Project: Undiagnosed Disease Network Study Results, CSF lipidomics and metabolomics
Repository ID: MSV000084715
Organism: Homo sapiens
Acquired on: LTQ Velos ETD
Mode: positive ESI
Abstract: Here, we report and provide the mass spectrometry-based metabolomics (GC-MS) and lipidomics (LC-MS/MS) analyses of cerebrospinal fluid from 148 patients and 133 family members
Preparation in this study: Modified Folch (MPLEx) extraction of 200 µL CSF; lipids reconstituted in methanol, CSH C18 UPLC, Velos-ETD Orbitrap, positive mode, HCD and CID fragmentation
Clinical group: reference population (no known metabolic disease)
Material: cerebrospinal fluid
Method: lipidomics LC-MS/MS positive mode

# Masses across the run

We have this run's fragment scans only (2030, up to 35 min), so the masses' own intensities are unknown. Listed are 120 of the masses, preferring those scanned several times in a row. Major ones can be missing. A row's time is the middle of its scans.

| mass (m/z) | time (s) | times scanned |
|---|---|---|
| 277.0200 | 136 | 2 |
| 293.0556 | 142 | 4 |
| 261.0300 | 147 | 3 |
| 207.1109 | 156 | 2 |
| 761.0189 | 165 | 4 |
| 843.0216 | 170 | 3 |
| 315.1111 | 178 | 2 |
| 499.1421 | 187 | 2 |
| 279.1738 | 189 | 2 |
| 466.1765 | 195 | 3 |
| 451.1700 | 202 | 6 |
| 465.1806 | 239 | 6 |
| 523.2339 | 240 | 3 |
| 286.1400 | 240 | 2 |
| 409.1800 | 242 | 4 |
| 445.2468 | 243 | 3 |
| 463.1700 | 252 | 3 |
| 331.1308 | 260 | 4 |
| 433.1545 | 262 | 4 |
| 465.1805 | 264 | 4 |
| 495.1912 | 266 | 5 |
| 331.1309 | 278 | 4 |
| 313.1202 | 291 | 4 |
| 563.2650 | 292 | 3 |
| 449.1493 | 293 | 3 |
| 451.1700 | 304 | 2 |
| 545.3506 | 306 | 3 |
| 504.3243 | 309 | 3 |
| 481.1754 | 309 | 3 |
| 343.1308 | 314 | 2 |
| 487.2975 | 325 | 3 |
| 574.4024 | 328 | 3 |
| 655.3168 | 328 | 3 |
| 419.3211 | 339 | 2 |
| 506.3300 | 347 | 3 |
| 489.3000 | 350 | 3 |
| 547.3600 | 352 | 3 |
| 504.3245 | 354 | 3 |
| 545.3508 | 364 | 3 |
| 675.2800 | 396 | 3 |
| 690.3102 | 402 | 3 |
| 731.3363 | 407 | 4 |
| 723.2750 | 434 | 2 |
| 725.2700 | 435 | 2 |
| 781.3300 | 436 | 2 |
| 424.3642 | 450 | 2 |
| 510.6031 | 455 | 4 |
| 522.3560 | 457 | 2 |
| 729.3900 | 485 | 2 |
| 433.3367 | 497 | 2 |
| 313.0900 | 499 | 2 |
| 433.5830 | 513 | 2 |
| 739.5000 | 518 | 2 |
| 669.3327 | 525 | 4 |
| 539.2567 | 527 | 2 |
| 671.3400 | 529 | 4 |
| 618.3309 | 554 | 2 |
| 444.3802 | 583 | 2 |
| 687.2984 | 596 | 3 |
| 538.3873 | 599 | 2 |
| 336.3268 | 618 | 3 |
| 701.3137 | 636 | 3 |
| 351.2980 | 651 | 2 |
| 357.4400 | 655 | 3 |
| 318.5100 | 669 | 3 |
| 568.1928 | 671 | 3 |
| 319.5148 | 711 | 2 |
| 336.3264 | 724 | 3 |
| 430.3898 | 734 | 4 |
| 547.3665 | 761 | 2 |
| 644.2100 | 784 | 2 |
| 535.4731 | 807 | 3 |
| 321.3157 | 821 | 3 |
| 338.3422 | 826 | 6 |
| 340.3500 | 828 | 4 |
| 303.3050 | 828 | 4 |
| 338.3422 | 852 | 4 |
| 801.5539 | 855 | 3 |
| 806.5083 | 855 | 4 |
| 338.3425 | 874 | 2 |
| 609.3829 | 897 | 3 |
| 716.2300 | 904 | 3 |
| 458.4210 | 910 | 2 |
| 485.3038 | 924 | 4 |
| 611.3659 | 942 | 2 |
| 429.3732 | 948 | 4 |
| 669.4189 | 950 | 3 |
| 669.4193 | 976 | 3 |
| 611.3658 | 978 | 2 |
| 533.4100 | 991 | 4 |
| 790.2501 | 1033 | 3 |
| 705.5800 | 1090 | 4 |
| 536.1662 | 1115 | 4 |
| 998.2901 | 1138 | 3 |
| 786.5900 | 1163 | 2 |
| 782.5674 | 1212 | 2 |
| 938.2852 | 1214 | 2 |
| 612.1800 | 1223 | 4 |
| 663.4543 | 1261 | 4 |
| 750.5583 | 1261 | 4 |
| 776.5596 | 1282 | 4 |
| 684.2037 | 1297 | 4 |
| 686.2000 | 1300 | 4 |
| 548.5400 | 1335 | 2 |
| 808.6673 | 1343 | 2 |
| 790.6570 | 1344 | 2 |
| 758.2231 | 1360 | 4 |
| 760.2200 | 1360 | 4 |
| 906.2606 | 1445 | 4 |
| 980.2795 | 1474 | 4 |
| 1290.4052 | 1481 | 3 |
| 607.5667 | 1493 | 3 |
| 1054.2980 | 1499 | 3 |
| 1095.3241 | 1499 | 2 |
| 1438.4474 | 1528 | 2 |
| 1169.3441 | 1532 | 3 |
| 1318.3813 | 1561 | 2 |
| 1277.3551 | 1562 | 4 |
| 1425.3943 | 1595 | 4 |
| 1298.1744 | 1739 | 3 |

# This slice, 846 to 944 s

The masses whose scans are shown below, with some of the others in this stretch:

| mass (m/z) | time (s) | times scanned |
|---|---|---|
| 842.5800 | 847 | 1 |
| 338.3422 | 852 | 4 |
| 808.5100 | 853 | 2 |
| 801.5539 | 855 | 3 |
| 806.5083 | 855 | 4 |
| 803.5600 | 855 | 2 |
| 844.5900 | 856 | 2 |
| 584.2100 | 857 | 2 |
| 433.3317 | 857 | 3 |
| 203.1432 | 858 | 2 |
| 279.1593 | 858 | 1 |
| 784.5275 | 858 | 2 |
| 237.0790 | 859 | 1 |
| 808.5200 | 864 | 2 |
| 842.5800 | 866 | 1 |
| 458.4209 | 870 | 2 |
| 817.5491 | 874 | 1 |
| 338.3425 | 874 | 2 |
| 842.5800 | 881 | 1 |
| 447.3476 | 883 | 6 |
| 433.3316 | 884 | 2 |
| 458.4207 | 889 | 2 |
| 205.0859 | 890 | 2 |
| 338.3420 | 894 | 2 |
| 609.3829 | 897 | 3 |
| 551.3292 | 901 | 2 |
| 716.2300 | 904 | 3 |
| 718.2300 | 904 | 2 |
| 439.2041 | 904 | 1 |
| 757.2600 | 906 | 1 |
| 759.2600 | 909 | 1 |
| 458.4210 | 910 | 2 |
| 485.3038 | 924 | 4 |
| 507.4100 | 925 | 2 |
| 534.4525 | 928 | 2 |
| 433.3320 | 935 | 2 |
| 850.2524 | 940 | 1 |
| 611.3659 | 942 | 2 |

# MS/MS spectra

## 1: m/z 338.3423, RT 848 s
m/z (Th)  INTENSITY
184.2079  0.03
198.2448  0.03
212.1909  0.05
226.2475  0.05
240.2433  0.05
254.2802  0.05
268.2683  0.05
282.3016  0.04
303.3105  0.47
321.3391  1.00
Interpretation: Ion formula probably C22H44NO+.

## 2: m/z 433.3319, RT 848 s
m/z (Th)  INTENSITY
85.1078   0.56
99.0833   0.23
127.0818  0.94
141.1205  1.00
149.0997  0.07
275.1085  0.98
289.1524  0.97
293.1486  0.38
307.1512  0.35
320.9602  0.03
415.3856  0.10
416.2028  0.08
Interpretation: Ion formula probably C27H45O4+. A better scan would help confirm this. Much of the strong signal is not assigned to this ion.

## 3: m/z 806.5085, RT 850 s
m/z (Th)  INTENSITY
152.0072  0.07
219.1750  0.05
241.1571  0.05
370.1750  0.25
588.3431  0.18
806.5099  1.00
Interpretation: [M+Na]+ of C48H69N3O6; a weak lead is CC(C)Cc1cc(Cn2c(=O)n(Cc3cc(CC(C)C)c(O)c(C(C)(C)C)c3)c(=O)n(Cc3cc(CC(C)C)c(O)c(C(C)(C)C)c3)c2=O)cc(C(C)(C)C)c1O or something close to it. Likely class: Benzene and substituted derivatives.
Fragment ions:
152.0072 C3H3N3NaO3+
219.1750 C15H23O+
241.1571 C15H22NaO+
370.1750 C18H25N3NaO4+
806.5099 precursor

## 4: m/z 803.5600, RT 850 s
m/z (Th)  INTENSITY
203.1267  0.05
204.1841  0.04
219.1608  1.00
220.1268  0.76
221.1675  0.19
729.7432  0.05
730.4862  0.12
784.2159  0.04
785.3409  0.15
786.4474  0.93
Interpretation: Ion formula probably C48H73N4O6+. The selected precursor is its M+2 isotope peak.

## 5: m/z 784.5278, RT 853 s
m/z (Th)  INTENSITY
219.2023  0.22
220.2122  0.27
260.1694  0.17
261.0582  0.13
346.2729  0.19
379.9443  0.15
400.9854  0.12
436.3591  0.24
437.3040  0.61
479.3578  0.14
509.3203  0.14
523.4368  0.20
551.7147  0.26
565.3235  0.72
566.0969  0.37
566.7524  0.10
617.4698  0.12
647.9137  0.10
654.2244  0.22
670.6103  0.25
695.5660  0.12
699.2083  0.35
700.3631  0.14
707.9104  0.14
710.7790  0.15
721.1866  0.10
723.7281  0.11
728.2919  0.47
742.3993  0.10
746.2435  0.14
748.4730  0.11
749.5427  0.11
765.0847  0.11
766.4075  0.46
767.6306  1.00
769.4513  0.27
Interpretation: Elutes with scan 3, and together they fit one molecule, C48H69N3O6, as [M+Na]+ there and [M+H]+ here. The ion is then C48H70N3O6+.

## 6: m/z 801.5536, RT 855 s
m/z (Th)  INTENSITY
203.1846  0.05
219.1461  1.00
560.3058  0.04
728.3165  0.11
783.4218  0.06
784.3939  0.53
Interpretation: Appears at about the same time as scan 3, and the two masses fit one molecule, C48H69N3O6, as [M+Na]+ there and [M+NH4]+ here. Without that clue: [M+NH4]+ of C48H69N3O6; best candidate, uncertain: Irganox 3114, CC(C)(C)c1cc(Cn2c(=O)n(Cc3cc(C(C)(C)C)c(O)c(C(C)(C)C)c3)c(=O)n(Cc3cc(C(C)(C)C)c(O)c(C(C)(C)C)c3)c2=O)cc(C(C)(C)C)c1O. Likely class: Benzene and substituted derivatives. A better scan would help confirm this.
Fragment ions:
219.1461 C8H19N4O3+
Ranked candidates for C48H69N3O6 [M+NH4]+:
Irganox 3114, CC(C)(C)c1cc(Cn2c(=O)n(Cc3cc(C(C)(C)C)c(O)c(C(C)(C)C)c3)c(=O)n(Cc3cc(C(C)(C)C)c(O)c(C(C)(C)C)c3)c2=O)cc(C(C)(C)C)c1O, p=0.62
other, p=0.38

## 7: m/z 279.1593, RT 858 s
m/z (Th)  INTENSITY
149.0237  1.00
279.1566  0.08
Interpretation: C16H23O4+; most likely C16H22O4 as [M+H]+. No structure assigned. Likely class: Benzene and substituted derivatives.
Fragment ions:
149.0237 C8H5O3+
279.1566 precursor
Ranked candidates for C16H22O4 [M+H]+:
Dibutyl phthalate, CCCCOC(=O)c1ccccc1C(=O)OCCCC, p=0.30
Diisobutyl phthalate, CC(C)COC(=O)c1ccccc1C(=O)OCC(C)C, p=0.07
Octyl hydrogen phthalate, CCCCCCCCOC(=O)c1ccccc1C(=O)O, p=0.07
other, p=0.56

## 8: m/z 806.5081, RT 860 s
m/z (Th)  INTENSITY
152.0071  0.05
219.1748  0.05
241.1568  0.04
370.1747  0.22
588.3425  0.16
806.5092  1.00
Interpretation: [M+Na]+ of C48H69N3O6; a weak lead is CC(C)Cc1cc(Cn2c(=O)n(Cc3cc(CC(C)C)c(O)c(C(C)(C)C)c3)c(=O)n(Cc3cc(CC(C)C)c(O)c(C(C)(C)C)c3)c2=O)cc(C(C)(C)C)c1O or something close to it.
Fragment ions:
152.0071 C3H3N3NaO3+
219.1748 C15H23O+
241.1568 C15H22NaO+
370.1747 C18H25N3NaO4+
806.5092 precursor

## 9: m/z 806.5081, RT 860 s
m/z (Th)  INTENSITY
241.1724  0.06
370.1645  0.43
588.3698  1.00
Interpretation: C48H69N3NaO6+; most likely C48H69N3O6 as [M+Na]+. No structure assigned. Likely class: Benzene and substituted derivatives. A better scan would help confirm this.
Fragment ions:
588.3698 C37H50NO5+

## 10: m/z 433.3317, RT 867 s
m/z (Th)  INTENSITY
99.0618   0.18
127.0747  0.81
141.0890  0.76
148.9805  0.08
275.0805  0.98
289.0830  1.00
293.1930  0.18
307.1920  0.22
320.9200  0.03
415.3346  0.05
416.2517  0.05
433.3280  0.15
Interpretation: Ion formula probably C27H45O4+. A better scan would help confirm this. Much of the strong signal is not assigned to this ion.

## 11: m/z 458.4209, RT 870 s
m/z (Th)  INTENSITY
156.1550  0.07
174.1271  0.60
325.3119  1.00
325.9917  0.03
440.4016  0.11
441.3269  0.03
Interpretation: Ion formula probably C27H56NO4+. A better scan would help confirm this.
Fragment ions:
325.3119 C21H41O2+

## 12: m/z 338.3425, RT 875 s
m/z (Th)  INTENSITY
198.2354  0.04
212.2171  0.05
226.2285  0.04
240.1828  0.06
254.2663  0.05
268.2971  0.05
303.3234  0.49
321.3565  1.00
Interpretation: The ion is C22H44NO+. A better scan would help confirm this. Much of the strong signal is not assigned to this ion.

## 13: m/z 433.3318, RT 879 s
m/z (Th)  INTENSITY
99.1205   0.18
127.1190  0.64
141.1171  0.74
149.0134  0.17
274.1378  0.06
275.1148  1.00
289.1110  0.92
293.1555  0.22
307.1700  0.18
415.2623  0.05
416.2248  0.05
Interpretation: Ion formula probably C27H45O4+. A better scan would help confirm this. Much of the strong signal is not assigned to this ion.

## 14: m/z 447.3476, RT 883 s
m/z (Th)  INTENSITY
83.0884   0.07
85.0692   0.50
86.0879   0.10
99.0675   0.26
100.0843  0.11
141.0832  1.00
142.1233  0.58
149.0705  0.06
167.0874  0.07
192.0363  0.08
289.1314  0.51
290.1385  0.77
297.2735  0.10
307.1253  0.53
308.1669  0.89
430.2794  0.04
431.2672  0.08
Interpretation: Ion formula probably C28H47O4+. A better scan would help confirm this. Much of the strong signal is not assigned to this ion.

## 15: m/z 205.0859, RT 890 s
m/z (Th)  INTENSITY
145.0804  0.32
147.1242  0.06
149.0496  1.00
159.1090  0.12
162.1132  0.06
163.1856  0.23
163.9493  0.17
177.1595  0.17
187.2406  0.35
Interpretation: Ion formula probably C12H13O3+. A better scan would help confirm this. Much of the strong signal is not assigned to this ion.

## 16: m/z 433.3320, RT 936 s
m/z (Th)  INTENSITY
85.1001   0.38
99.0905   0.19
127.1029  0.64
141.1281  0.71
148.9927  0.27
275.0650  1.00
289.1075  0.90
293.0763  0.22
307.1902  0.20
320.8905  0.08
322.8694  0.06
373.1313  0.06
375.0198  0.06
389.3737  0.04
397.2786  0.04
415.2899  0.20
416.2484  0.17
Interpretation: Ion formula probably C27H45O4+. A better scan would help confirm this. Much of the strong signal is not assigned to this ion.

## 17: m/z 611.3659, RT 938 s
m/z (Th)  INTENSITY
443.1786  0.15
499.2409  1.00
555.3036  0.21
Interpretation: Ion formula probably C40H52O3P+. Likely class: Benzene and substituted derivatives.
Fragment ions:
443.1786 C28H28O3P+
499.2409 C32H36O3P+
555.3036 C36H44O3P+ (C4H8 lost)
Ranked candidates for C40H51O3P [M+H]+:
CC(C)(C)c1ccc(OP(Oc2ccc(-c3ccccc3)cc2)Oc2ccc(C(C)(C)C)cc2C(C)(C)C)c(C(C)(C)C)c1 (in silico), p=0.10
other, p=0.90

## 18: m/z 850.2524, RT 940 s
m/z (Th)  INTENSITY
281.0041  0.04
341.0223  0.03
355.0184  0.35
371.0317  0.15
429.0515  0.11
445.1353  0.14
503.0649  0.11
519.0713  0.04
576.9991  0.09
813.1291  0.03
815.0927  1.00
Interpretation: Reads as siloxane background ion. A better scan would help confirm this.

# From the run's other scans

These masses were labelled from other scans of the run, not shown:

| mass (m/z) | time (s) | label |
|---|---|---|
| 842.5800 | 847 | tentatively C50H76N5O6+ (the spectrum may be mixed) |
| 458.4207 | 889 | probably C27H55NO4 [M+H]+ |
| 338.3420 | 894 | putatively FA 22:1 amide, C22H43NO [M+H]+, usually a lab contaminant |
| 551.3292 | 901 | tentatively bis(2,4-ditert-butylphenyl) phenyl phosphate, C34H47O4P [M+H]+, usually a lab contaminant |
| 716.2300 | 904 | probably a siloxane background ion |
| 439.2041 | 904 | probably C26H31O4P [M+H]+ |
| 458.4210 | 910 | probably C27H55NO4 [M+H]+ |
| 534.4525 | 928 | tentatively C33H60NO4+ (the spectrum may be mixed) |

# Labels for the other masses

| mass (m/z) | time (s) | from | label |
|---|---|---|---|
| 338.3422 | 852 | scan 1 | tentatively C22H44NO+ |
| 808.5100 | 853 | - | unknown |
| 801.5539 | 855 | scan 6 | tentatively Irganox 3114, C48H69N3O6 [M+NH4]+, usually a lab contaminant |
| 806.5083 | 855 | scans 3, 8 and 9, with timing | tentatively CC(C)Cc1cc(Cn2c(=O)n(Cc3cc(CC(C)C)c(O)c(C(C)(C)C)c3)c(=O)n(Cc3cc(CC(C)C)c(O)c(C(C)(C)C)c3)c2=O)cc(C(C)(C)C)c1O or an isomer, C48H69N3O6 [M+Na]+, usually a lab contaminant, though it may just be [M+Na]+ of the molecule that gives 801.5539 (tentatively Irganox 3114), usually a lab contaminant |
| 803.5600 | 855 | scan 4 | perhaps an isotope peak of C48H73N4O6+ |
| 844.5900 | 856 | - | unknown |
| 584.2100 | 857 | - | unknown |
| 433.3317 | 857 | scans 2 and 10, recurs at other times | tentatively C27H45O4+ (the spectrum may be mixed) (perhaps background, or a peak's tail) |
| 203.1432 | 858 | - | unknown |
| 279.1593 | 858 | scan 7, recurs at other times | probably C16H22O4 [M+H]+ (perhaps background, or a peak's tail) |
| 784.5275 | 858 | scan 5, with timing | probably [M+H]+ of the molecule that gives 801.5539 (tentatively Irganox 3114), usually a lab contaminant |
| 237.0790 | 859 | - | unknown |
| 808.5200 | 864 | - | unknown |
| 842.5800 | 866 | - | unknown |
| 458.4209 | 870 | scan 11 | tentatively C27H56NO4+ |
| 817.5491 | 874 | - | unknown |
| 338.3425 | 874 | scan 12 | probably C22H44NO+ (the spectrum may be mixed) |
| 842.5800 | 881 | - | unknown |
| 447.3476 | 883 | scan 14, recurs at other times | tentatively C28H47O4+ (the spectrum may be mixed) (perhaps background, or a peak's tail) |
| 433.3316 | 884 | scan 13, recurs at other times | tentatively C27H45O4+ (the spectrum may be mixed) (perhaps background, or a peak's tail) |
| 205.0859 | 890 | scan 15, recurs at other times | tentatively C12H13O3+ (the spectrum may be mixed) (perhaps background, or a peak's tail) |
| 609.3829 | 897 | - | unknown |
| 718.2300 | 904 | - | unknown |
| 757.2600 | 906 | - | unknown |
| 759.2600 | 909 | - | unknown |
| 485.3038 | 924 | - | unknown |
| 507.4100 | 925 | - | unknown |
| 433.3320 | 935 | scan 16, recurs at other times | tentatively C27H45O4+ (the spectrum may be mixed) (perhaps background, or a peak's tail) |
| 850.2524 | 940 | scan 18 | probably a siloxane background ion |
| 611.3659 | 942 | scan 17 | tentatively C40H52O3P+ |

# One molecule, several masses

- At 855 s, 2 masses probably come from one molecule, tentatively Irganox 3114 (C48H69N3O6), usually a lab contaminant: 801.5539 [M+NH4]+ and 784.5275 [M+H]+.